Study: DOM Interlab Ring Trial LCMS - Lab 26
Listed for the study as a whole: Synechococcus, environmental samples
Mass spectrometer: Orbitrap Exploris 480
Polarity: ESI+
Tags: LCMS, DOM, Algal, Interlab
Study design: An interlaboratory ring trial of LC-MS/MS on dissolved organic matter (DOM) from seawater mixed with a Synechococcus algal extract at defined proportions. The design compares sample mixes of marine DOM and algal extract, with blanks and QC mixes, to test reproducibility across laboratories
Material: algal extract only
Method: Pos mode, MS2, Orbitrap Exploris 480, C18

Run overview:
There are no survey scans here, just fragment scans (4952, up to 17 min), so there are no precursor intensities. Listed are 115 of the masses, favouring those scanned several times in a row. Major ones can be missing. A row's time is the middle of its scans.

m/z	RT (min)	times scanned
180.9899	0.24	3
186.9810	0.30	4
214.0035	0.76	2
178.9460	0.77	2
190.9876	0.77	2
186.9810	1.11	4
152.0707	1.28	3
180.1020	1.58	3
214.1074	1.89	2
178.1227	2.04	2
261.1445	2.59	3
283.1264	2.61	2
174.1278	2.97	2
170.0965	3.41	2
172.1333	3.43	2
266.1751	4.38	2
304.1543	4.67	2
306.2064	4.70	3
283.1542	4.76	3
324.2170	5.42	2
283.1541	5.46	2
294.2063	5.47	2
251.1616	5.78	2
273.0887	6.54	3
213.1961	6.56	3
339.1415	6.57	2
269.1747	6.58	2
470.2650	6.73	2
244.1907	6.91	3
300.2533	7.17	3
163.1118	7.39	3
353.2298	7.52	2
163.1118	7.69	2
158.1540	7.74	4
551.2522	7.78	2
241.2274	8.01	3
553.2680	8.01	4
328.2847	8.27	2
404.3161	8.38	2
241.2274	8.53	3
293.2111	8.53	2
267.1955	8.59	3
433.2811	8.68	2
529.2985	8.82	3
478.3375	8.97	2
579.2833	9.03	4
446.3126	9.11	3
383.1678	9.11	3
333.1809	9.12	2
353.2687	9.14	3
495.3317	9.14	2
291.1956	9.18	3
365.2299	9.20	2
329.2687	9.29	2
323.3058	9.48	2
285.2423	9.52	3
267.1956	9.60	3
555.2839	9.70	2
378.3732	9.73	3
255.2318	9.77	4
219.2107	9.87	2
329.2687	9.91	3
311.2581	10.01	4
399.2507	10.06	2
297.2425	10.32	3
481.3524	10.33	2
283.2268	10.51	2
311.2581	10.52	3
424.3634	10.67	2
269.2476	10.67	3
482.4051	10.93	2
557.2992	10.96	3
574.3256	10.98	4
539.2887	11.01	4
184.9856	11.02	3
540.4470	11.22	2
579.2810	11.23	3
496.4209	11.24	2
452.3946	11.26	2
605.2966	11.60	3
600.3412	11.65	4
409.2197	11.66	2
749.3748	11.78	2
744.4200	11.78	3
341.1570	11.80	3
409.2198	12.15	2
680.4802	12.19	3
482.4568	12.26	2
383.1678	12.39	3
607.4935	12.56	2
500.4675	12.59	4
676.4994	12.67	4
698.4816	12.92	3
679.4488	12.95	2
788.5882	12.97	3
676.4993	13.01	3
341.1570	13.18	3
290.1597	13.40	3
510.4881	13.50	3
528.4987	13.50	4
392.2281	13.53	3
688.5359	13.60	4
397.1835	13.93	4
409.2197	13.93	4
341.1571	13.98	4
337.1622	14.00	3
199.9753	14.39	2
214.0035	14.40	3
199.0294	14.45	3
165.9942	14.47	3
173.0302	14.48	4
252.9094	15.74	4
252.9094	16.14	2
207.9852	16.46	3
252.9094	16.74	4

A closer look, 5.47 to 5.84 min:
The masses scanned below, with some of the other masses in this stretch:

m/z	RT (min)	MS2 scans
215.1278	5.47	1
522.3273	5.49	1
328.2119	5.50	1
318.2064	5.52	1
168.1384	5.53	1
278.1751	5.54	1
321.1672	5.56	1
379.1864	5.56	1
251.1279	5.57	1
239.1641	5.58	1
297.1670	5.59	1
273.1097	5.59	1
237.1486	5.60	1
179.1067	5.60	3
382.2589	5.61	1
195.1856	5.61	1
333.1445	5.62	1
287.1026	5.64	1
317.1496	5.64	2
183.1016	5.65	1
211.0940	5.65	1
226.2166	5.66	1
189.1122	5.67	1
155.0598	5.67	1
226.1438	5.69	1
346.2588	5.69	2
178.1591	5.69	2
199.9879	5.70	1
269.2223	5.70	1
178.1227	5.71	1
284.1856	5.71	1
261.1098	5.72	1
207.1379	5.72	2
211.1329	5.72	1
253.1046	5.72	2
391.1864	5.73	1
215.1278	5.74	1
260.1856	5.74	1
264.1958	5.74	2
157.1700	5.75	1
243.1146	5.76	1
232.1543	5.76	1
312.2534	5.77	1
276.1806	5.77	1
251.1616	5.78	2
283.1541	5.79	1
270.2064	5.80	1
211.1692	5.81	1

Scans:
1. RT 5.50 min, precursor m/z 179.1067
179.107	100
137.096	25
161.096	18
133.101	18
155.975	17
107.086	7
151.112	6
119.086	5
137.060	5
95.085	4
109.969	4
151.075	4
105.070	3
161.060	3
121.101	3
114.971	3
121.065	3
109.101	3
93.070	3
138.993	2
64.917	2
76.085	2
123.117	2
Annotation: Composition C11H15O2+; not identified further.
Peak formulas, by exact mass:
- m/z 93.070 C7H9+ (C4H6O2 lost)
- m/z 95.085 C7H11+ (C4H4O2 lost)
- m/z 105.070 C8H9+ (C3H6O2 lost)
- m/z 107.086 C8H11+ (C3H4O2 lost)
- m/z 109.101 C8H13+ (C3H2O2 lost)
- m/z 119.086 C9H11+ (C2H4O2 lost)
- m/z 121.065 C8H9O+ (C3H6O lost)
- m/z 121.101 C9H13+ (C2H2O2 lost)
- m/z 123.117 C9H15+ (C2O2 lost)
- m/z 133.101 C10H13+ (CH2O2 lost)
- m/z 137.060 C8H9O2+ (C3H6 lost)
- m/z 137.096 C9H13O+ (C2H2O lost)
- m/z 151.075 C9H11O2+ (C2H4 lost)
- m/z 151.112 C10H15O+ (CO lost)
- m/z 161.096 C11H13O+ (H2O lost)
- m/z 179.107 C11H15O2+ precursor

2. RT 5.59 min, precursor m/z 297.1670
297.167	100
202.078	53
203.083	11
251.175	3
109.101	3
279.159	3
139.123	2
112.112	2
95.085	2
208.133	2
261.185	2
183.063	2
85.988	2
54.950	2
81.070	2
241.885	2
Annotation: Best ion formula, uncertain: C14H26NaO5+. The call may need more than this one scan.

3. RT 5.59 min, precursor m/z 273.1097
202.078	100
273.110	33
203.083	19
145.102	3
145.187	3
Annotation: Composition C14H18NaO4+; not identified further. This ion alone may not settle the call. Some main peaks are unassigned, so the spectrum may be mixed.

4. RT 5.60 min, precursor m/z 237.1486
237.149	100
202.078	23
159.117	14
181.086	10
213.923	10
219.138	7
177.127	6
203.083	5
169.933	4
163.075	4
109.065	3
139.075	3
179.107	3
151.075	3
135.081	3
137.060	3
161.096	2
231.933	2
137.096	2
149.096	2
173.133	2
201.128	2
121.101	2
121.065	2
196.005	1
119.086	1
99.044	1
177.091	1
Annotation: Ion C14H21O3+, likely [M+H]+ of C14H20O3; structure open.
Peak formulas, by exact mass:
- m/z 99.044 C5H7O2+
- m/z 109.065 C7H9O+
- m/z 119.086 C9H11+
- m/z 121.065 C8H9O+
- m/z 121.101 C9H13+
- m/z 135.081 C9H11O+
- m/z 137.060 C8H9O2+
- m/z 137.096 C9H13O+
- m/z 139.075 C8H11O2+ (C6H10O lost)
- m/z 149.096 C10H13O+ (C4H8O2 lost)
- m/z 151.075 C9H11O2+ (C5H10O lost)
- m/z 159.117 C12H15+ (C2H6O3 lost)
- m/z 161.096 C11H13O+ (C3H8O2 lost)
- m/z 163.075 C10H11O2+ (C4H10O lost)
- m/z 173.133 C13H17+ (CH2O2 + H2O lost)
- m/z 177.091 C11H13O2+ (C3H8O lost)
- m/z 177.127 C12H17O+ (C2H4O2 lost)
- m/z 179.107 C11H15O2+ (C3H6O lost)
- m/z 181.086 C10H13O3+ (C4H8 lost)
- m/z 201.128 C14H17O+ (2 H2O lost)
- m/z 219.138 C14H19O2+ (H2O lost)
- m/z 237.149 C14H21O3+ precursor

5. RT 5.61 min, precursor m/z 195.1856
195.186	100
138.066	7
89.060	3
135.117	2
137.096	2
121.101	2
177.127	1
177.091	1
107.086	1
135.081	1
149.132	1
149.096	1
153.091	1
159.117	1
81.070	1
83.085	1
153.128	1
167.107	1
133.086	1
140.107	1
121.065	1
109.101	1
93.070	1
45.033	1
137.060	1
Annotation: By mass alone: 149.132 C11H17+, 135.117 C10H15+, 121.101 C9H13+, 109.101 C8H13+, 107.086 C8H11+, 93.070 C7H9+, 83.085 C6H11+, 81.070 C6H9+.

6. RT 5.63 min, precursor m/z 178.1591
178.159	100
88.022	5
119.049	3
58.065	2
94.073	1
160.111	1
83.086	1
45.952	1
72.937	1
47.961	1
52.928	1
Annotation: Best ion formula, uncertain: C12H20N+. The call may need more than this one scan.

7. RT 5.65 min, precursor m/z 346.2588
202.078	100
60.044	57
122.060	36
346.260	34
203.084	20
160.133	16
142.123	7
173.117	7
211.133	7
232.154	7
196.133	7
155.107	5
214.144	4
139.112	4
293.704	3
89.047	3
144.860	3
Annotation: By mass alone: 173.117 C9H17O3+, 160.133 C8H18NO2+, 142.123 C8H16NO+, 122.060 C7H8NO+, 60.044 C2H6NO+.

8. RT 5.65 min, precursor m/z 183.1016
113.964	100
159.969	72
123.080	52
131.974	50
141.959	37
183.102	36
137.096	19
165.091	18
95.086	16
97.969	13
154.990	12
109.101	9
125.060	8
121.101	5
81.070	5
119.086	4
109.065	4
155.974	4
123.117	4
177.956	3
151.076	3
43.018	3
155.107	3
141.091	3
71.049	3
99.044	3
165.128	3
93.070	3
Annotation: Composition C10H15O3+; not identified further. This scan alone may not settle the call. Some main peaks are unassigned, so the spectrum may be mixed.

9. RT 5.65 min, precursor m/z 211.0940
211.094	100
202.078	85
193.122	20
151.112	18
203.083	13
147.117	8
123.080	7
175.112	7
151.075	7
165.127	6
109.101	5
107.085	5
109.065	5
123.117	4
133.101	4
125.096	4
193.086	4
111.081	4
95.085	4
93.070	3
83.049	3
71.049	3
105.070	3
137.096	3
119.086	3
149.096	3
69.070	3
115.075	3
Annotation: Composition C9H16NaO4+; not identified further. This ion alone may not settle the call. Some main peaks are unassigned, so the spectrum may be mixed.

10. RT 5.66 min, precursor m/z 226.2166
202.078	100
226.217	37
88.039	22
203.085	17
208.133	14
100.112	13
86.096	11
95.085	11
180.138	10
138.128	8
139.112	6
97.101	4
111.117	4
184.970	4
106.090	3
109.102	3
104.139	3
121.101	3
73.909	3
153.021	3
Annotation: Best ion formula, uncertain: C14H28NO+. The call may need more than this one scan.

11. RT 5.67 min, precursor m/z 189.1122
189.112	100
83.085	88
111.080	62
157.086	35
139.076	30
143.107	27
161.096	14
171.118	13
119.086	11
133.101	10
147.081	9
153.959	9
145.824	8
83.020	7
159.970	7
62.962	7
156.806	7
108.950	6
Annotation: [M+H]+ of C9H16O4; a weak lead is Suberic acid monomethyl ester, COC(=O)CCCCCCC(=O)O or something close to it.
Peak formulas, by exact mass:
- m/z 83.085 C6H11+
- m/z 111.080 C7H11O+ (C2H6O3 lost)
- m/z 139.076 C8H11O2+
- m/z 143.107 C8H15O2+ (CH2O2 lost)
- m/z 157.086 C8H13O3+ (CH4O lost)
- m/z 189.112 C9H17O4+ precursor
Ranked candidates for C9H16O4 [M+H]+:
- Suberic acid monomethyl ester, COC(=O)CCCCCCC(=O)O: 0.33
- Azelaic acid, O=C(O)CCCCCCCC(=O)O: 0.10
- something else: 0.57

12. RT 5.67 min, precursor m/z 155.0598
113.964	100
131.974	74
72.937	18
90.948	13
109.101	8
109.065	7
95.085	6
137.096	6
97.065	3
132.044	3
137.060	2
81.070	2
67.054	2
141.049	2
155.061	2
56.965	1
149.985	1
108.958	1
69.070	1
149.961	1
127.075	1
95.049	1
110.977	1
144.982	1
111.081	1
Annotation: Not annotated.

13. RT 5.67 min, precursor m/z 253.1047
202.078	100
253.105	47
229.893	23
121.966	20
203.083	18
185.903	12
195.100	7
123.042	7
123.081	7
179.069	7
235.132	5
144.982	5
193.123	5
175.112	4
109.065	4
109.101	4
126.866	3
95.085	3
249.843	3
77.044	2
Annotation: Composition C11H18NaO5+; not identified further. This ion alone may not settle the call. Some main peaks are unassigned, so the spectrum may be mixed.

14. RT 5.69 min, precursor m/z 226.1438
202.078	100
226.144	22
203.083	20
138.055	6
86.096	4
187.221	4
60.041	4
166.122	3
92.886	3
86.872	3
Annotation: Composition C12H20NO3+; not identified further. This ion alone may not settle the call. Some main peaks are unassigned, so the spectrum may be mixed.

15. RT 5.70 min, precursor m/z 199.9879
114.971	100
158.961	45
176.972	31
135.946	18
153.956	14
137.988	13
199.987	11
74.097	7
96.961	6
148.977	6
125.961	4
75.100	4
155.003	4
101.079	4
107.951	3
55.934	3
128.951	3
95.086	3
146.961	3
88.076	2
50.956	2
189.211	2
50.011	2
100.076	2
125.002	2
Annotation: Reads as inorganic or metal-containing ion.

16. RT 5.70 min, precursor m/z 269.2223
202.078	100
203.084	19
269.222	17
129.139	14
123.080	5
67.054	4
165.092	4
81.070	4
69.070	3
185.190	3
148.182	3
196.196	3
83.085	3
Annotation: By mass alone: 129.139 C7H17N2+, 123.080 C8H11O+.

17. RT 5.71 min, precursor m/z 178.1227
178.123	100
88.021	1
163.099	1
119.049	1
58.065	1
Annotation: Ion C11H16NO+, likely [M+H]+ of C11H15NO; structure open.
Peak formulas, by exact mass:
- m/z 58.065 C3H8N+
- m/z 119.049 C8H7O+ (C3H9N lost)
- m/z 163.099 C10H13NO+•
- m/z 178.123 C11H16NO+ precursor
Ranked candidates for C11H16NO [M]+:
- [(E)-2-(4-hydroxyphenyl)ethenyl]-trimethylazanium, C[N+](C)(C)C=Cc1ccc(O)cc1: 0.10
- something else: 0.90

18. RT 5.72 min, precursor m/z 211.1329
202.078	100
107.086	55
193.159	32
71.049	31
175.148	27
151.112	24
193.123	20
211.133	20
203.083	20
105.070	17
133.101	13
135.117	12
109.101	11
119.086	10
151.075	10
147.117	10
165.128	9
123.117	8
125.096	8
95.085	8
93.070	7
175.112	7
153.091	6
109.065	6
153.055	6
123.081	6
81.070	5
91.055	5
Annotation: Ion C12H19O3+, likely [M+H]+ of C12H18O3; structure open.
Peak formulas, by exact mass:
- m/z 71.049 C4H7O+
- m/z 81.070 C6H9+
- m/z 91.055 C7H7+
- m/z 93.070 C7H9+
- m/z 95.085 C7H11+
- m/z 105.070 C8H9+
- m/z 107.086 C8H11+
- m/z 109.065 C7H9O+
- m/z 109.101 C8H13+
- m/z 119.086 C9H11+ (C3H8O3 lost)
- m/z 123.081 C8H11O+ (C4H8O2 lost)
- m/z 123.117 C9H15+ (C3H4O3 lost)
- m/z 125.096 C8H13O+ (C4H6O2 lost)
- m/z 133.101 C10H13+ (C2H6O3 lost)
- m/z 135.117 C10H15+ (C2H4O3 lost)
- m/z 147.117 C11H15+ (CH2O2 + H2O lost)
- m/z 151.075 C9H11O2+ (C3H8O lost)
- m/z 151.112 C10H15O+ (C2H4O2 lost)
- m/z 153.055 C8H9O3+ (C4H10 lost)
- m/z 153.091 C9H13O2+ (C3H6O lost)
- m/z 165.128 C11H17O+ (CH2O2 lost)
- m/z 175.112 C12H15O+ (2 H2O lost)
- m/z 193.123 C12H17O2+ (H2O lost)
- m/z 211.133 C12H19O3+ precursor

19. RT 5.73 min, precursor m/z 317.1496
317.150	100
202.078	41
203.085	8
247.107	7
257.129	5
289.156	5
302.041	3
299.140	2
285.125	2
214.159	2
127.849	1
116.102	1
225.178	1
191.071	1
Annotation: Ion C17H21N2O4+, likely [M+H]+ of C17H20N2O4; structure open.
Peak formulas, by exact mass:
- m/z 247.107 C13H15N2O3+ (C4H6O lost)
- m/z 257.129 C15H17N2O2+ (C2H4O2 lost)
- m/z 289.156 C16H21N2O3+ (CO lost)
- m/z 299.140 C17H19N2O3+ (H2O lost)
- m/z 317.150 C17H21N2O4+ precursor

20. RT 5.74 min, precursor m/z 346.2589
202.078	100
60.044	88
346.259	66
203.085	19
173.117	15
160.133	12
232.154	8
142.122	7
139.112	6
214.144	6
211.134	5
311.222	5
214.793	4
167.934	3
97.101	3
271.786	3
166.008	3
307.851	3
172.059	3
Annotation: By mass alone: 173.117 C9H17O3+, 160.133 C8H18NO2+, 142.122 C8H16NO+, 139.112 C9H15O+, 60.044 C2H6NO+.

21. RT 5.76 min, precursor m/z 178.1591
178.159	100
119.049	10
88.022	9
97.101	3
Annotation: Best ion formula, uncertain: C12H20N+.

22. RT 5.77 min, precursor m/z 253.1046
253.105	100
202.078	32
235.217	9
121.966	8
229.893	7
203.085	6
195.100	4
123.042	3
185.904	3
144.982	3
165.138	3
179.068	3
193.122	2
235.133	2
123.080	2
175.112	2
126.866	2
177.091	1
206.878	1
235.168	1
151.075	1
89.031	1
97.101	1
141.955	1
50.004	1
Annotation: Composition C11H18NaO5+; not identified further. This ion alone may not settle the call.

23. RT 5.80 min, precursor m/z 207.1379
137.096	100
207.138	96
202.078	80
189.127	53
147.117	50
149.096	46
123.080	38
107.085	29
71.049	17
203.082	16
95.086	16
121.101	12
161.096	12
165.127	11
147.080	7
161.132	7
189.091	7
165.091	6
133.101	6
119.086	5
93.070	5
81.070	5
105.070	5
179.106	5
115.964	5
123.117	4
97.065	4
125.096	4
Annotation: Composition C13H19O2+; not identified further.
Peak formulas, by exact mass:
- m/z 71.049 C4H7O+
- m/z 81.070 C6H9+
- m/z 93.070 C7H9+
- m/z 95.086 C7H11+
- m/z 97.065 C6H9O+
- m/z 105.070 C8H9+
- m/z 107.085 C8H11+
- m/z 119.086 C9H11+ (C4H8O2 lost)
- m/z 121.101 C9H13+ (C4H6O2 lost)
- m/z 123.080 C8H11O+ (C5H8O lost)
- m/z 123.117 C9H15+ (C4H4O2 lost)
- m/z 125.096 C8H13O+ (C5H6O lost)
- m/z 133.101 C10H13+ (C3H6O2 lost)
- m/z 137.096 C9H13O+ (C4H6O lost)
- m/z 147.080 C10H11O+ (C3H8O lost)
- m/z 147.117 C11H15+ (C2H4O2 lost)
- m/z 149.096 C10H13O+ (C3H6O lost)
- m/z 161.096 C11H13O+ (C2H6O lost)
- m/z 161.132 C12H17+ (CH2O2 lost)
- m/z 165.091 C10H13O2+ (C3H6 lost)
- m/z 165.127 C11H17O+ (C2H2O lost)
- m/z 179.106 C11H15O2+ (C2H4 lost)
- m/z 189.127 C13H17O+ (H2O lost)
- m/z 207.138 C13H19O2+ precursor

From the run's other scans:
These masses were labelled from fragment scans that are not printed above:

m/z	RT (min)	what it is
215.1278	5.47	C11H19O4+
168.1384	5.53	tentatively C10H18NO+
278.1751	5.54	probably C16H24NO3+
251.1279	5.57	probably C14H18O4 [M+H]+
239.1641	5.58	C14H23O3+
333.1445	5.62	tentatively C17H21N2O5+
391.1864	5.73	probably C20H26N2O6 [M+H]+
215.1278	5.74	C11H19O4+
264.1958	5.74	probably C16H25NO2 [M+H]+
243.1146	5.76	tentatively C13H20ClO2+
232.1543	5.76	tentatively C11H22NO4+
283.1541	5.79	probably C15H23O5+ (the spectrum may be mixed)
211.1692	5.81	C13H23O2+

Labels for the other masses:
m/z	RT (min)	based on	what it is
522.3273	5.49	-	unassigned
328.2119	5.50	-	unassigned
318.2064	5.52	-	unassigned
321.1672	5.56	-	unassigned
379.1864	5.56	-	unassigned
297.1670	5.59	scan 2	tentatively C14H26NaO5+
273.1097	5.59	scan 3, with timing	probably [M+Na]+ of the molecule that gives 251.1279 (C14H18O4)
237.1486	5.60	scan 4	probably C14H20O3 [M+H]+
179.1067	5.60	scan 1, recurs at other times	C11H15O2+ (perhaps background, or a peak's tail)
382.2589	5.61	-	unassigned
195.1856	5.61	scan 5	unassigned
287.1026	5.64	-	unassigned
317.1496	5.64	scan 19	probably C17H20N2O4 [M+H]+
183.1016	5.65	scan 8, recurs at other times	probably C10H15O3+ (the spectrum may be mixed) (perhaps background, or a peak's tail)
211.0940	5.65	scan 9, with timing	probably [M+Na]+ of the molecule that gives 189.1122 (tentatively Suberic acid monomethyl ester or an isomer)
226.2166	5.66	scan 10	tentatively C14H28NO+
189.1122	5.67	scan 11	tentatively Suberic acid monomethyl ester or an isomer, C9H16O4 [M+H]+
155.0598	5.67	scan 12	unassigned
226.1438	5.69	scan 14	probably C12H20NO3+ (the spectrum may be mixed)
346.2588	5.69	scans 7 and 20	unassigned
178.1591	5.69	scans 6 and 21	tentatively C12H20N+
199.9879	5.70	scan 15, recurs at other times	probably an inorganic or metal-containing ion (perhaps background, or a peak's tail)
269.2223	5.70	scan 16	unassigned
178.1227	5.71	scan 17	probably C11H15NO [M+H]+
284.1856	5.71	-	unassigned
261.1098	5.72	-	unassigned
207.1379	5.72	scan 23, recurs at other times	C13H19O2+ (perhaps background, or a peak's tail)
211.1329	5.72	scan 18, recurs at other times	probably C12H18O3 [M+H]+ (perhaps background, or a peak's tail)
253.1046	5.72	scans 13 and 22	probably C11H18NaO5+ (the spectrum may be mixed)
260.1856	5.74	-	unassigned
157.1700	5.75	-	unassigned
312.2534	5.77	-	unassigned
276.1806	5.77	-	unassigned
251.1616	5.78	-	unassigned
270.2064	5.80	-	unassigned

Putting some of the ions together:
- At 5.57 min, 2 masses probably come from one molecule, C14H18O4: 251.1279 [M+H]+ and 273.1097 [M+Na]+.
- At 5.67 min, 2 masses probably come from one molecule, tentatively Suberic acid monomethyl ester or an isomer (C9H16O4): 189.1122 [M+H]+ and 211.0940 [M+Na]+.